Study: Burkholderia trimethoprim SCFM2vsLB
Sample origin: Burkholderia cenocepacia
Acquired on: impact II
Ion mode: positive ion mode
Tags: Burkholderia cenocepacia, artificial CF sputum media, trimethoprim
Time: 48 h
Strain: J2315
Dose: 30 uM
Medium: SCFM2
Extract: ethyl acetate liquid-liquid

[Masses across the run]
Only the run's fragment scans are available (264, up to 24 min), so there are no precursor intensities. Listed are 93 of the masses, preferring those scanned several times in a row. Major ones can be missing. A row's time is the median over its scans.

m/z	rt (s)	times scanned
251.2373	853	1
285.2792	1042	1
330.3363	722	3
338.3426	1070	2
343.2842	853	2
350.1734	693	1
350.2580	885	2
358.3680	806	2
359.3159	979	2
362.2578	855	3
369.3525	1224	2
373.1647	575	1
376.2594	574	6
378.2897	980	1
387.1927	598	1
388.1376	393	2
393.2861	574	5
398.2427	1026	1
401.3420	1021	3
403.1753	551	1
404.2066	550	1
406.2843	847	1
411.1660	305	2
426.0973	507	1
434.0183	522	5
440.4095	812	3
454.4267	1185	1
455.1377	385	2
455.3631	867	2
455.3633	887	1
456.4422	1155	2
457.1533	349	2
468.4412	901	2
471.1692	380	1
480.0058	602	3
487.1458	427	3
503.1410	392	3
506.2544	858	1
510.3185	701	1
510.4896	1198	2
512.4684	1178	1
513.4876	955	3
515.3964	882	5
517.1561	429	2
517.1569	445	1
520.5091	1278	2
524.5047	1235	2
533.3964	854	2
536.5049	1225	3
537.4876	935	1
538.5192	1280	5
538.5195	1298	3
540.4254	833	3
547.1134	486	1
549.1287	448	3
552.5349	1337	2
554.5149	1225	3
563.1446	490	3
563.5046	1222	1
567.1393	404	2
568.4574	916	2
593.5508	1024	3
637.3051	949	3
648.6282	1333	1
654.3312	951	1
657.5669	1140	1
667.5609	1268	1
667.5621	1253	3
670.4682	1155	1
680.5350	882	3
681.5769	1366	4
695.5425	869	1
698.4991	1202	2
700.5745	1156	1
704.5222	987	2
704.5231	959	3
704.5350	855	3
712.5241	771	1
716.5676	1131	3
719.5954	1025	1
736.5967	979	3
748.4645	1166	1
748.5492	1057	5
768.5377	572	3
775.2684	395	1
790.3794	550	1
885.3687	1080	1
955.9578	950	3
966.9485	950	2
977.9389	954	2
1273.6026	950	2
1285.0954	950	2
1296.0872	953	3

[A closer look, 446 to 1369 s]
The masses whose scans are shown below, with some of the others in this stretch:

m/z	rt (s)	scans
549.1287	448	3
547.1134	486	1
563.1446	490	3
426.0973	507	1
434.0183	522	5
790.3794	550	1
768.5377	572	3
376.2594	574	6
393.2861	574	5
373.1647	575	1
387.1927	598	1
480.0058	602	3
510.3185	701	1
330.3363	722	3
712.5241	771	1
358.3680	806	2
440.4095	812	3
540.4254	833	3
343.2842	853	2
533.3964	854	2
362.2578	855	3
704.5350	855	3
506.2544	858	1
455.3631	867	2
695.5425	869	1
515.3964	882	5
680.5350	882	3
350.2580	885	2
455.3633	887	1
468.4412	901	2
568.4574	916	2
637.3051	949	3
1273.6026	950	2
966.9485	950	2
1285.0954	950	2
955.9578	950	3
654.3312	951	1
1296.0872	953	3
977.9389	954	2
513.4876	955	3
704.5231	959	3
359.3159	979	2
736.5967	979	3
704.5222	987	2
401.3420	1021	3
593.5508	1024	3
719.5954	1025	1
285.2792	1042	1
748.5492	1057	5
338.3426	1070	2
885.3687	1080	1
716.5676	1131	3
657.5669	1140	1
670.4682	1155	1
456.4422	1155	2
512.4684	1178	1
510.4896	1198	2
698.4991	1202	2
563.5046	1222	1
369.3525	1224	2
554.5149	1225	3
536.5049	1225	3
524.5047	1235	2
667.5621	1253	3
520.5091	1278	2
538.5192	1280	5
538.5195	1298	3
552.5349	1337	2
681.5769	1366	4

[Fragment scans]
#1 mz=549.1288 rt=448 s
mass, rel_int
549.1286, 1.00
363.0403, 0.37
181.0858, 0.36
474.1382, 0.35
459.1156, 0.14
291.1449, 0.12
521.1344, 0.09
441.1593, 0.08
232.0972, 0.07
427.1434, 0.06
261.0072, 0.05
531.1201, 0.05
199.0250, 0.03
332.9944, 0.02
Mass differences fit H2O to 531.1201, CO to 521.1344. Formula candidates: C31H21N2O8+ 0.11.

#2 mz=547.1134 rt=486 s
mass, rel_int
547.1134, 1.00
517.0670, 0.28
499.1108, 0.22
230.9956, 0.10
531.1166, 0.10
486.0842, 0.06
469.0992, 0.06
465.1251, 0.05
Mass differences fit CH4S to 499.1108. Formula candidates: C18H27O19+ 0.50.

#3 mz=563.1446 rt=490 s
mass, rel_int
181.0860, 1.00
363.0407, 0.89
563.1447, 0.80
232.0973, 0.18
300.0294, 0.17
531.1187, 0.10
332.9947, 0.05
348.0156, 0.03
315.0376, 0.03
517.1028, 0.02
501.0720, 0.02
Formula candidates: C23H33O12P2+ 0.30.

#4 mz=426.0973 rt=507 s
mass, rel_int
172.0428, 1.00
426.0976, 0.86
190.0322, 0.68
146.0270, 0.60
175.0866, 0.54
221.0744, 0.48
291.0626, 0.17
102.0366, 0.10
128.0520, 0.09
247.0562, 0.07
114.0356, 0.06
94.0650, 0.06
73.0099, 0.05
Likely formula C18H23N3O3S3 ([M+H]+, ion C18H24N3O3S3+).
Possible structures for C18H23N3O3S3 [M+H]+ (probability): CN1C(C(=O)O)CSC1C1CSC(C2CSC(c3ccccc3O)=N2)N1C (in silico): 0.15; something else: 0.85
Fragment ions: 73.0099 C3H5S+; 94.0650 C6H8N+; 102.0366 C4H8NS+; 128.0520 C6H10NS+; 146.0270 C5H8NO2S+; 172.0428 C7H10NO2S+; 175.0866 C10H11N2O+; 190.0322 C10H8NOS+; 221.0744 C11H13N2OS+; 426.0976 C18H24N3O3S3+ (precursor)

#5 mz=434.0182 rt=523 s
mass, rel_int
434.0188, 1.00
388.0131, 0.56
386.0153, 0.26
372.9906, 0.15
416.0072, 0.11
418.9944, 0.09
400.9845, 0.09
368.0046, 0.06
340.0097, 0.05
Mass differences fit H2O to 416.0072, CH2O2 to 388.0131, CH4S to 386.0153. Formula candidates: C12H13NNaO15+ 0.36; C14H12NO15+ 0.36; C20H14Cl2NO6+ 0.13.

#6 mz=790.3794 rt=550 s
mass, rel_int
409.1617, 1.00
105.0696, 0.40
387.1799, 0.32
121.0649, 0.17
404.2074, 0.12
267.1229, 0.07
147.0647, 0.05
Likely formula C22H26O6 ([2M+NH4]+, ion C44H56NO12+). This ion alone may not settle the call.
Fragment ions: 105.0696 C8H9+; 121.0649 C8H9O+; 147.0647 C6H11O4+; 267.1229 C14H19O5+; 387.1799 C22H27O6+; 404.2074 C22H30NO6+

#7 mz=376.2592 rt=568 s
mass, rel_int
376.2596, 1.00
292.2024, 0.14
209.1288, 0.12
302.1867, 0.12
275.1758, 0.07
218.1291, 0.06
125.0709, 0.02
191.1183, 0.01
Tentatively CC(C)(C)C(=O)Nc1cc(NC(=O)C(C)(C)C)cc(NC(=O)C(C)(C)C)c1 (C21H33N3O3, [M+H]+). Class: Benzene and substituted derivatives.
Possible structures for C21H33N3O3 [M+H]+ (probability): CC(C)(C)C(=O)Nc1cc(NC(=O)C(C)(C)C)cc(NC(=O)C(C)(C)C)c1: 0.69; something else: 0.31
Fragment ions: 125.0709 C6H9N2O+; 191.1183 C11H15N2O+; 209.1288 C11H17N2O2+; 218.1291 C12H16N3O+; 275.1758 C16H23N2O2+; 302.1867 C17H24N3O2+ loss of C4H10O; 376.2596 C21H34N3O3+ (precursor)

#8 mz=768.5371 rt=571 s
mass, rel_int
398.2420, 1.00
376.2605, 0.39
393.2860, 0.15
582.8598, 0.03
Comes out with scan 7, and the two masses fit one molecule, C21H33N3O3, as [M+H]+ there and [2M+NH4]+ here. Tentatively CC(C)(C)C(=O)Nc1cc(NC(=O)C(C)(C)C)cc(NC(=O)C(C)(C)C)c1 (C21H33N3O3, [2M+NH4]+). Class: Benzene and substituted derivatives. This ion alone may not settle the call.

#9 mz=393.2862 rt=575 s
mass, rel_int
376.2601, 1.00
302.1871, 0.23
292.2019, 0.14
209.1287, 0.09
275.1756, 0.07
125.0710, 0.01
Comes out with scan 7, and the two masses fit one molecule, C21H33N3O3, as [M+H]+ there and [M+NH4]+ here. Tentatively CC(C)(C)C(=O)Nc1cc(NC(=O)C(C)(C)C)cc(NC(=O)C(C)(C)C)c1 (C21H33N3O3, [M+NH4]+). Class: Benzene and substituted derivatives.
Possible structures for C21H33N3O3 [M+NH4]+ (probability): CC(C)(C)C(=O)Nc1cc(NC(=O)C(C)(C)C)cc(NC(=O)C(C)(C)C)c1: 0.65; N-[3,5-bis(2-methylbutanoylamino)phenyl]-2-methylbutanamide, CCC(C)C(=O)Nc1cc(NC(=O)C(C)CC)cc(NC(=O)C(C)CC)c1: 0.05; something else: 0.30
Fragment ions: 209.1287 C11H17N2O2+; 275.1756 C16H23N2O2+; 292.2019 C16H26N3O2+; 376.2601 C21H34N3O3+ loss of NH3

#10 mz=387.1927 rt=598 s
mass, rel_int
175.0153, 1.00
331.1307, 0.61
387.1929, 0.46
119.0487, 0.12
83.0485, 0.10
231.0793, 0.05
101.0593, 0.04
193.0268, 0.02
Best ion formula, uncertain: C21H27N2O5+.
Fragment ions: 83.0485 C5H7O+; 101.0593 C5H9O2+; 119.0487 C8H7O+; 331.1307 C17H19N2O5+ loss of C4H8; 387.1929 C21H27N2O5+ (precursor)

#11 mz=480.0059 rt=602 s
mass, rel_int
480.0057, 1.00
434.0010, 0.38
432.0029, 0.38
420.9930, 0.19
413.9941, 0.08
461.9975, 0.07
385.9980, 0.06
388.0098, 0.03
Likely metal adduct ion.

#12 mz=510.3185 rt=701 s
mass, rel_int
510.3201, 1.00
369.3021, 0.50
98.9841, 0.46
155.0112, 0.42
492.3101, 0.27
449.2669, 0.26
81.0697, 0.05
Likely formula C24H48NO8P ([M+H]+, ion C24H49NO8P+).
Fragment ions: 81.0697 C6H9+; 98.9841 H4O4P+; 369.3021 C22H41O4+; 449.2669 C22H42O7P+ loss of C2H7NO; 492.3101 C24H47NO7P+ loss of H2O; 510.3201 C24H49NO8P+ (precursor)

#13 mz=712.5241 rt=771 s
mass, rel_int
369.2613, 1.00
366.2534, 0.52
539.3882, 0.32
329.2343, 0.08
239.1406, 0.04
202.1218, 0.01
Formula candidates: C40H75NO7P+ 0.28.

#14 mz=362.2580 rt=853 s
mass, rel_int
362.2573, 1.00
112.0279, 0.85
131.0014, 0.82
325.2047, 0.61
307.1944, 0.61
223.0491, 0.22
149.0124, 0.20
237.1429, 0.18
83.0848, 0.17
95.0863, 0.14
By mass alone: 95.0863 C7H11+, 83.0848 C6H11+.

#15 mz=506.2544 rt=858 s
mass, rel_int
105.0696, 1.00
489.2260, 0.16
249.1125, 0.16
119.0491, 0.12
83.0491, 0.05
Likely formula C30H32O6 ([M+NH4]+, ion C30H36NO6+).
Possible structures for C30H32O6 [M+NH4]+ (probability): Cc1ccc(C2OCC(C3OC(c4ccc(C)cc4)OC4COC(c5ccc(C)cc5)OC43)O2)cc1: 0.11; something else: 0.89
Fragment ions: 83.0491 C5H7O+; 105.0696 C8H9+; 119.0491 C8H7O+; 249.1125 C14H17O4+; 489.2260 C30H33O6+ loss of NH3

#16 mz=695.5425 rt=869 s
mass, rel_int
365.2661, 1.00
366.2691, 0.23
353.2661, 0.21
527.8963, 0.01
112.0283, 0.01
Unassigned.

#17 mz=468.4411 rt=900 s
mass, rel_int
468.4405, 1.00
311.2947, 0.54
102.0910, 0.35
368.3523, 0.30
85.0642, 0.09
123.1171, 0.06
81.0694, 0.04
Likely CCCCCCCCCCCCCCCCCC(=O)OCCN1C(C)(C)CC(O)CC1(C)C or a close isomer (C29H57NO3, [M+H]+).
Fragment ions: 81.0694 C6H9+; 85.0642 C5H9O+; 102.0910 C5H12NO+; 123.1171 C9H15+; 311.2947 C20H39O2+; 368.3523 C23H46NO2+; 468.4405 C29H58NO3+ (precursor)

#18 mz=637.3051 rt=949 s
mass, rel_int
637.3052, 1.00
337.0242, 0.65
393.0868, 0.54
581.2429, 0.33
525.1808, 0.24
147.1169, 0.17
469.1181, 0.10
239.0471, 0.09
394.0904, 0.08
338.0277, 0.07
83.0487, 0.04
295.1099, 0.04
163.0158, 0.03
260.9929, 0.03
Best ion formula, uncertain: C33H51O8P2+. Class: Organic phosphoric acids and derivatives.
Fragment ions: 83.0487 C5H7O+; 147.1169 C11H15+; 163.0158 C5H8O4P+; 393.0868 C15H23O8P2+; 469.1181 C21H27O8P2+; 525.1808 C25H35O8P2+; 581.2429 C29H43O8P2+ loss of C4H8; 637.3052 C33H51O8P2+ (precursor)

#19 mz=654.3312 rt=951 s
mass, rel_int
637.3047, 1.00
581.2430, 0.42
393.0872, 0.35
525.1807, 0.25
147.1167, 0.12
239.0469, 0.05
Best ion formula, uncertain: C33H54NO8P2+.
Possible structures for C33H50O8P2 [M+NH4]+ (probability): CC(C)(C)c1ccc(OP2(=O)OCC3(CO2)COP(=O)(Oc2ccc(C(C)(C)C)cc2C(C)(C)C)OC3)c(C(C)(C)C)c1: 0.43; something else: 0.57
Fragment ions: 147.1167 C11H15+; 393.0872 C15H23O8P2+; 525.1807 C25H35O8P2+; 581.2430 C29H43O8P2+ loss of C4H11N; 637.3047 C33H51O8P2+ loss of NH3

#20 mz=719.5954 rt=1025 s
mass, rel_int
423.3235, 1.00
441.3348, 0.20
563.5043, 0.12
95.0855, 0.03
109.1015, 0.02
Formula candidates: C48H79O4+ 0.26.

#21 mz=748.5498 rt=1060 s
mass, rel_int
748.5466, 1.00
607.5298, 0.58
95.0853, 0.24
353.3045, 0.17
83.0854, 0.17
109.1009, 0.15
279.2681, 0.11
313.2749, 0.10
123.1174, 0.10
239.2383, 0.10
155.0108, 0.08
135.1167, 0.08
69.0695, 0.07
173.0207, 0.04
Best ion formula, uncertain: C40H79NO9P+.
Fragment ions: 69.0695 C5H9+; 83.0854 C6H11+; 95.0853 C7H11+; 109.1009 C8H13+; 123.1174 C9H15+; 135.1167 C10H15+; 173.0207 C3H10O6P+; 239.2383 C16H31O+; 279.2681 C19H35O+; 313.2749 C19H37O3+; 353.3045 C22H41O3+; 607.5298 C38H71O5+; 748.5466 C40H79NO9P+ (precursor)

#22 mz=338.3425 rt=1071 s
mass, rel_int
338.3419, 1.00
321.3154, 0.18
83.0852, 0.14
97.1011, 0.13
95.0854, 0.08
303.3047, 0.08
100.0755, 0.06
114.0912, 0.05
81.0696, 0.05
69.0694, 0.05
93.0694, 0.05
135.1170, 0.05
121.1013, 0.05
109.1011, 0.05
Likely formula C22H43NO ([M+H]+, ion C22H44NO+). Class: Fatty Acyls.
Fragment ions: 69.0694 C5H9+; 81.0696 C6H9+; 83.0852 C6H11+; 93.0694 C7H9+; 95.0854 C7H11+; 97.1011 C7H13+; 100.0755 C5H10NO+; 109.1011 C8H13+; 114.0912 C6H12NO+; 121.1013 C9H13+; 135.1170 C10H15+; 303.3047 C22H39+ loss of H2O + NH3; 321.3154 C22H41O+ loss of NH3; 338.3419 C22H44NO+ (precursor)

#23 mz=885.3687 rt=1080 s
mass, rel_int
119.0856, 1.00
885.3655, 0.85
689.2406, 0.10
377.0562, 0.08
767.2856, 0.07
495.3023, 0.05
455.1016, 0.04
Best ion formula, uncertain: C53H59O8P2+.
Possible structures for C53H58O8P2 [M+H]+ (probability): CC(C)(c1ccccc1)c1ccc(OP2(=O)OCC3(CO2)COP(=O)(Oc2ccc(C(C)(C)c4ccccc4)cc2C(C)(C)c2ccccc2)OC3)c(C(C)(C)c2ccccc2)c1: 0.50; something else: 0.50
Fragment ions: 119.0856 C9H11+; 885.3655 C53H59O8P2+ (precursor)

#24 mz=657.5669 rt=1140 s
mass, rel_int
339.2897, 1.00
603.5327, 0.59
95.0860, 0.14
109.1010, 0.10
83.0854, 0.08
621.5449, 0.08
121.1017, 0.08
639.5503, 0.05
Best ion formula, uncertain: C39H77O7+.
Fragment ions: 83.0854 C6H11+; 95.0860 C7H11+; 109.1010 C8H13+; 121.1017 C9H13+; 339.2897 C21H39O3+; 603.5327 C39H71O4+ loss of 3 H2O; 621.5449 C39H73O5+ loss of 2 H2O; 639.5503 C39H75O6+ loss of H2O

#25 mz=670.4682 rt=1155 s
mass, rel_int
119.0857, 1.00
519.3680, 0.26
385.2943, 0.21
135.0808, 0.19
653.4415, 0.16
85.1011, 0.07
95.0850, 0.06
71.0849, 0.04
Best ion formula, uncertain: C40H64NO7+.
Possible structures for C40H60O7 [M+NH4]+ (probability): CCCCCCCCCCCCCCCC(=O)OCC(O)C1OC(c2ccc(C)c(C)c2)OC2COC(c3ccc(C)c(C)c3)OC21 (in silico): 0.11; CCCCCCCCCCCCCCCC(=O)OC(CO)C1OC(c2ccc(C)c(C)c2)OC2COC(c3ccc(C)c(C)c3)OC21 (in silico): 0.03; something else: 0.86
Fragment ions: 85.1011 C6H13+; 95.0850 C7H11+; 119.0857 C9H11+; 135.0808 C9H11O+; 385.2943 C22H41O5+; 519.3680 C31H51O6+; 653.4415 C40H61O7+ loss of NH3

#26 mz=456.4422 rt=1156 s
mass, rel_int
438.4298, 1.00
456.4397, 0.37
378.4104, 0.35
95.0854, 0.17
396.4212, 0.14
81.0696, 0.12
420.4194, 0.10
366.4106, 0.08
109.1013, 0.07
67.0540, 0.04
Likely the lipid Cer 28:0;O2 (C28H57NO3, [M+H]+).
Fragment ions: 81.0696 C6H9+; 95.0854 C7H11+; 109.1013 C8H13+; 366.4106 C25H52N+ loss of C3H6O3; 378.4104 C26H52N+ loss of C2H6O3; 396.4212 C26H54NO+ loss of C2H4O2; 420.4194 C28H54NO+ loss of 2 H2O; 438.4298 C28H56NO2+ loss of H2O; 456.4397 C28H58NO3+ (precursor)

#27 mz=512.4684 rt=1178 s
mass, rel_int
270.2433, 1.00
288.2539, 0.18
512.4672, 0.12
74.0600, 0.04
Best ion formula, uncertain: C31H62NO4+.
Fragment ions: 74.0600 C3H8NO+; 270.2433 C16H32NO2+; 288.2539 C16H34NO3+; 512.4672 C31H62NO4+ (precursor)

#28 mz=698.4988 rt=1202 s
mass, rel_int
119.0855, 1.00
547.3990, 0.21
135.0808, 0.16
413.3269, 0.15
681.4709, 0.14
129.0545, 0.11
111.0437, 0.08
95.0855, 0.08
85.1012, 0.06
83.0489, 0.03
Best ion formula, uncertain: C42H68NO7+.
Possible structures for C42H64O7 [M+NH4]+ (probability): CCCCCCCCCCCCCCCCCC(=O)OCC(O)C1OC(c2ccc(C)c(C)c2)OC2COC(c3ccc(C)c(C)c3)OC21: 0.33; something else: 0.67
Fragment ions: 85.1012 C6H13+; 95.0855 C7H11+; 111.0437 C6H7O2+; 119.0855 C9H11+; 129.0545 C6H9O3+; 135.0808 C9H11O+; 413.3269 C24H45O5+; 547.3990 C33H55O6+; 681.4709 C42H65O7+ loss of NH3

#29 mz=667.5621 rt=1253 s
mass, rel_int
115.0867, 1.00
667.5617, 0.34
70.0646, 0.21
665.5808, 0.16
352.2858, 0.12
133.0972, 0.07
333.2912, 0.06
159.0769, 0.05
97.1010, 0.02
Best ion formula, uncertain: C39H75N2O6+. Class: Carboxylic acids and derivatives.
Fragment ions: 70.0646 C4H8N+; 115.0867 C5H11N2O+; 133.0972 C5H13N2O2+; 159.0769 C6H11N2O3+; 333.2912 C21H37N2O+; 352.2858 C21H38NO3+; 667.5617 C39H75N2O6+ (precursor)

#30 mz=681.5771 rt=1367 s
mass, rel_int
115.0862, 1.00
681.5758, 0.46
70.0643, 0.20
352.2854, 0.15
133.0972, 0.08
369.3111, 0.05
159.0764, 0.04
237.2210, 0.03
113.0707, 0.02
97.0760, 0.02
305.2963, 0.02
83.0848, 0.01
[M+H]+ of C40H76N2O6; a weak lead is CCCCCCCCCCCCCC(CC(=O)NC(CCCN)C(=O)O)OC(=O)CC(O)CCCCCCCC1CC1CCCCCC or something close to it.
Fragment ions: 70.0643 C4H8N+; 115.0862 C5H11N2O+; 133.0972 C5H13N2O2+; 159.0764 C6H11N2O3+; 352.2854 C21H38NO3+; 681.5758 C40H77N2O6+ (precursor)

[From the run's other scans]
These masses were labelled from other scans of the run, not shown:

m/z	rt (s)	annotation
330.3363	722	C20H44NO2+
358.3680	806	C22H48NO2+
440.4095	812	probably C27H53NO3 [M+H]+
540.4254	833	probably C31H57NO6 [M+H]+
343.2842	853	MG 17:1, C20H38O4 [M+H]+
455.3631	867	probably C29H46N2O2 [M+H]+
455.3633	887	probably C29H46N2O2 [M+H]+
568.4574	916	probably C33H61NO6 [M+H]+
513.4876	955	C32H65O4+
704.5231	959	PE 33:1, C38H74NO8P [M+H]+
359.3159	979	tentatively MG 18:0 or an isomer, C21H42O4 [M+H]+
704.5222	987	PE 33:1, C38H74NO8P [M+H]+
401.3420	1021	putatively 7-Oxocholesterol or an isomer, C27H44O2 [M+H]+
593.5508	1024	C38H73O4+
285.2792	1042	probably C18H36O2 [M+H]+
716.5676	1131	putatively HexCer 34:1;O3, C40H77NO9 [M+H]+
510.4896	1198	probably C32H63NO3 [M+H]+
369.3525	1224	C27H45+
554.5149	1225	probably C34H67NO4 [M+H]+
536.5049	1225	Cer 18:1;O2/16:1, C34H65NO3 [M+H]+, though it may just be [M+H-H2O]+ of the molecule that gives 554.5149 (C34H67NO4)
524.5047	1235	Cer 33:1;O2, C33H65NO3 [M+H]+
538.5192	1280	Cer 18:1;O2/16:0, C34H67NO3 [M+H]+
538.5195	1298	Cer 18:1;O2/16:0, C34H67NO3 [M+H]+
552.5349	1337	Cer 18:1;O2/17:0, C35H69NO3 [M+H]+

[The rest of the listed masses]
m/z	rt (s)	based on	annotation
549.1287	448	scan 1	unknown
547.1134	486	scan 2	unknown
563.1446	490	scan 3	unknown
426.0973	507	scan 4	probably C18H23N3O3S3 [M+H]+
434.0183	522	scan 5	unknown
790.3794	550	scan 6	probably C22H26O6 [2M+NH4]+
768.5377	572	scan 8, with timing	probably [2M+NH4]+ of the molecule that gives 376.2594 (C21H33N3O3), usually a lab contaminant
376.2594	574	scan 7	tentatively CC(C)(C)C(=O)Nc1cc(NC(=O)C(C)(C)C)cc(NC(=O)C(C)(C)C)c1, C21H33N3O3 [M+H]+, usually a lab contaminant
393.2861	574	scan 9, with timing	probably [M+NH4]+ of the molecule that gives 376.2594 (C21H33N3O3), usually a lab contaminant
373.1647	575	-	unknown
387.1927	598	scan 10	tentatively C21H27N2O5+
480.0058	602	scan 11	probably a metal adduct ion
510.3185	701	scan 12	probably C24H48NO8P [M+H]+
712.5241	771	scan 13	unknown
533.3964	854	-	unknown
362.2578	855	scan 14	unknown
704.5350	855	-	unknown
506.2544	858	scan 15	probably C30H32O6 [M+NH4]+
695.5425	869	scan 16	unknown
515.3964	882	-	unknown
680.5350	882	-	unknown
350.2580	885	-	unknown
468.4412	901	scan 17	likely CCCCCCCCCCCCCCCCCC(=O)OCCN1C(C)(C)CC(O)CC1(C)C or an isomer, C29H57NO3 [M+H]+, usually a lab contaminant
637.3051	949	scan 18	tentatively C33H51O8P2+
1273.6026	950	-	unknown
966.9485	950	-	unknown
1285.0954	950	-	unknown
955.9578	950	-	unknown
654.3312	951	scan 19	tentatively C33H54NO8P2+
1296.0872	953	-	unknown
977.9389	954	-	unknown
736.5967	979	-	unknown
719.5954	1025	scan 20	unknown
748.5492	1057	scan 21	tentatively C40H79NO9P+
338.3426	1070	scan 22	probably C22H43NO [M+H]+
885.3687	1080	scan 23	tentatively C53H59O8P2+
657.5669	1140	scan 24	tentatively C39H77O7+
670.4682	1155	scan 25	tentatively C40H64NO7+
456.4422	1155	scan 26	likely Cer 28:0;O2, C28H57NO3 [M+H]+
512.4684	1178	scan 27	tentatively C31H62NO4+
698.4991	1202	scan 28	tentatively C42H68NO7+
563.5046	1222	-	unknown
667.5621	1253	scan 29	tentatively C39H75N2O6+
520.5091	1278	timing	probably [M+H-H2O]+ of the molecule that gives 538.5192 (Cer 18:1;O2/16:0)
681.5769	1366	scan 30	tentatively CCCCCCCCCCCCCC(CC(=O)NC(CCCN)C(=O)O)OC(=O)CC(O)CCCCCCCC1CC1CCCCCC or an isomer, C40H76N2O6 [M+H]+

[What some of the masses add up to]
- At 574 s, 3 masses probably come from one molecule, tentatively CC(C)(C)C(=O)Nc1cc(NC(=O)C(C)(C)C)cc(NC(=O)C(C)(C)C)c1 (C21H33N3O3), usually a lab contaminant: 376.2594 [M+H]+, 393.2861 [M+NH4]+ and 768.5377 [2M+NH4]+.
- At 1280 s, 2 masses probably come from one molecule, Cer 18:1;O2/16:0 (C34H67NO3): 538.5192 [M+H]+ and 520.5091 [M+H-H2O]+.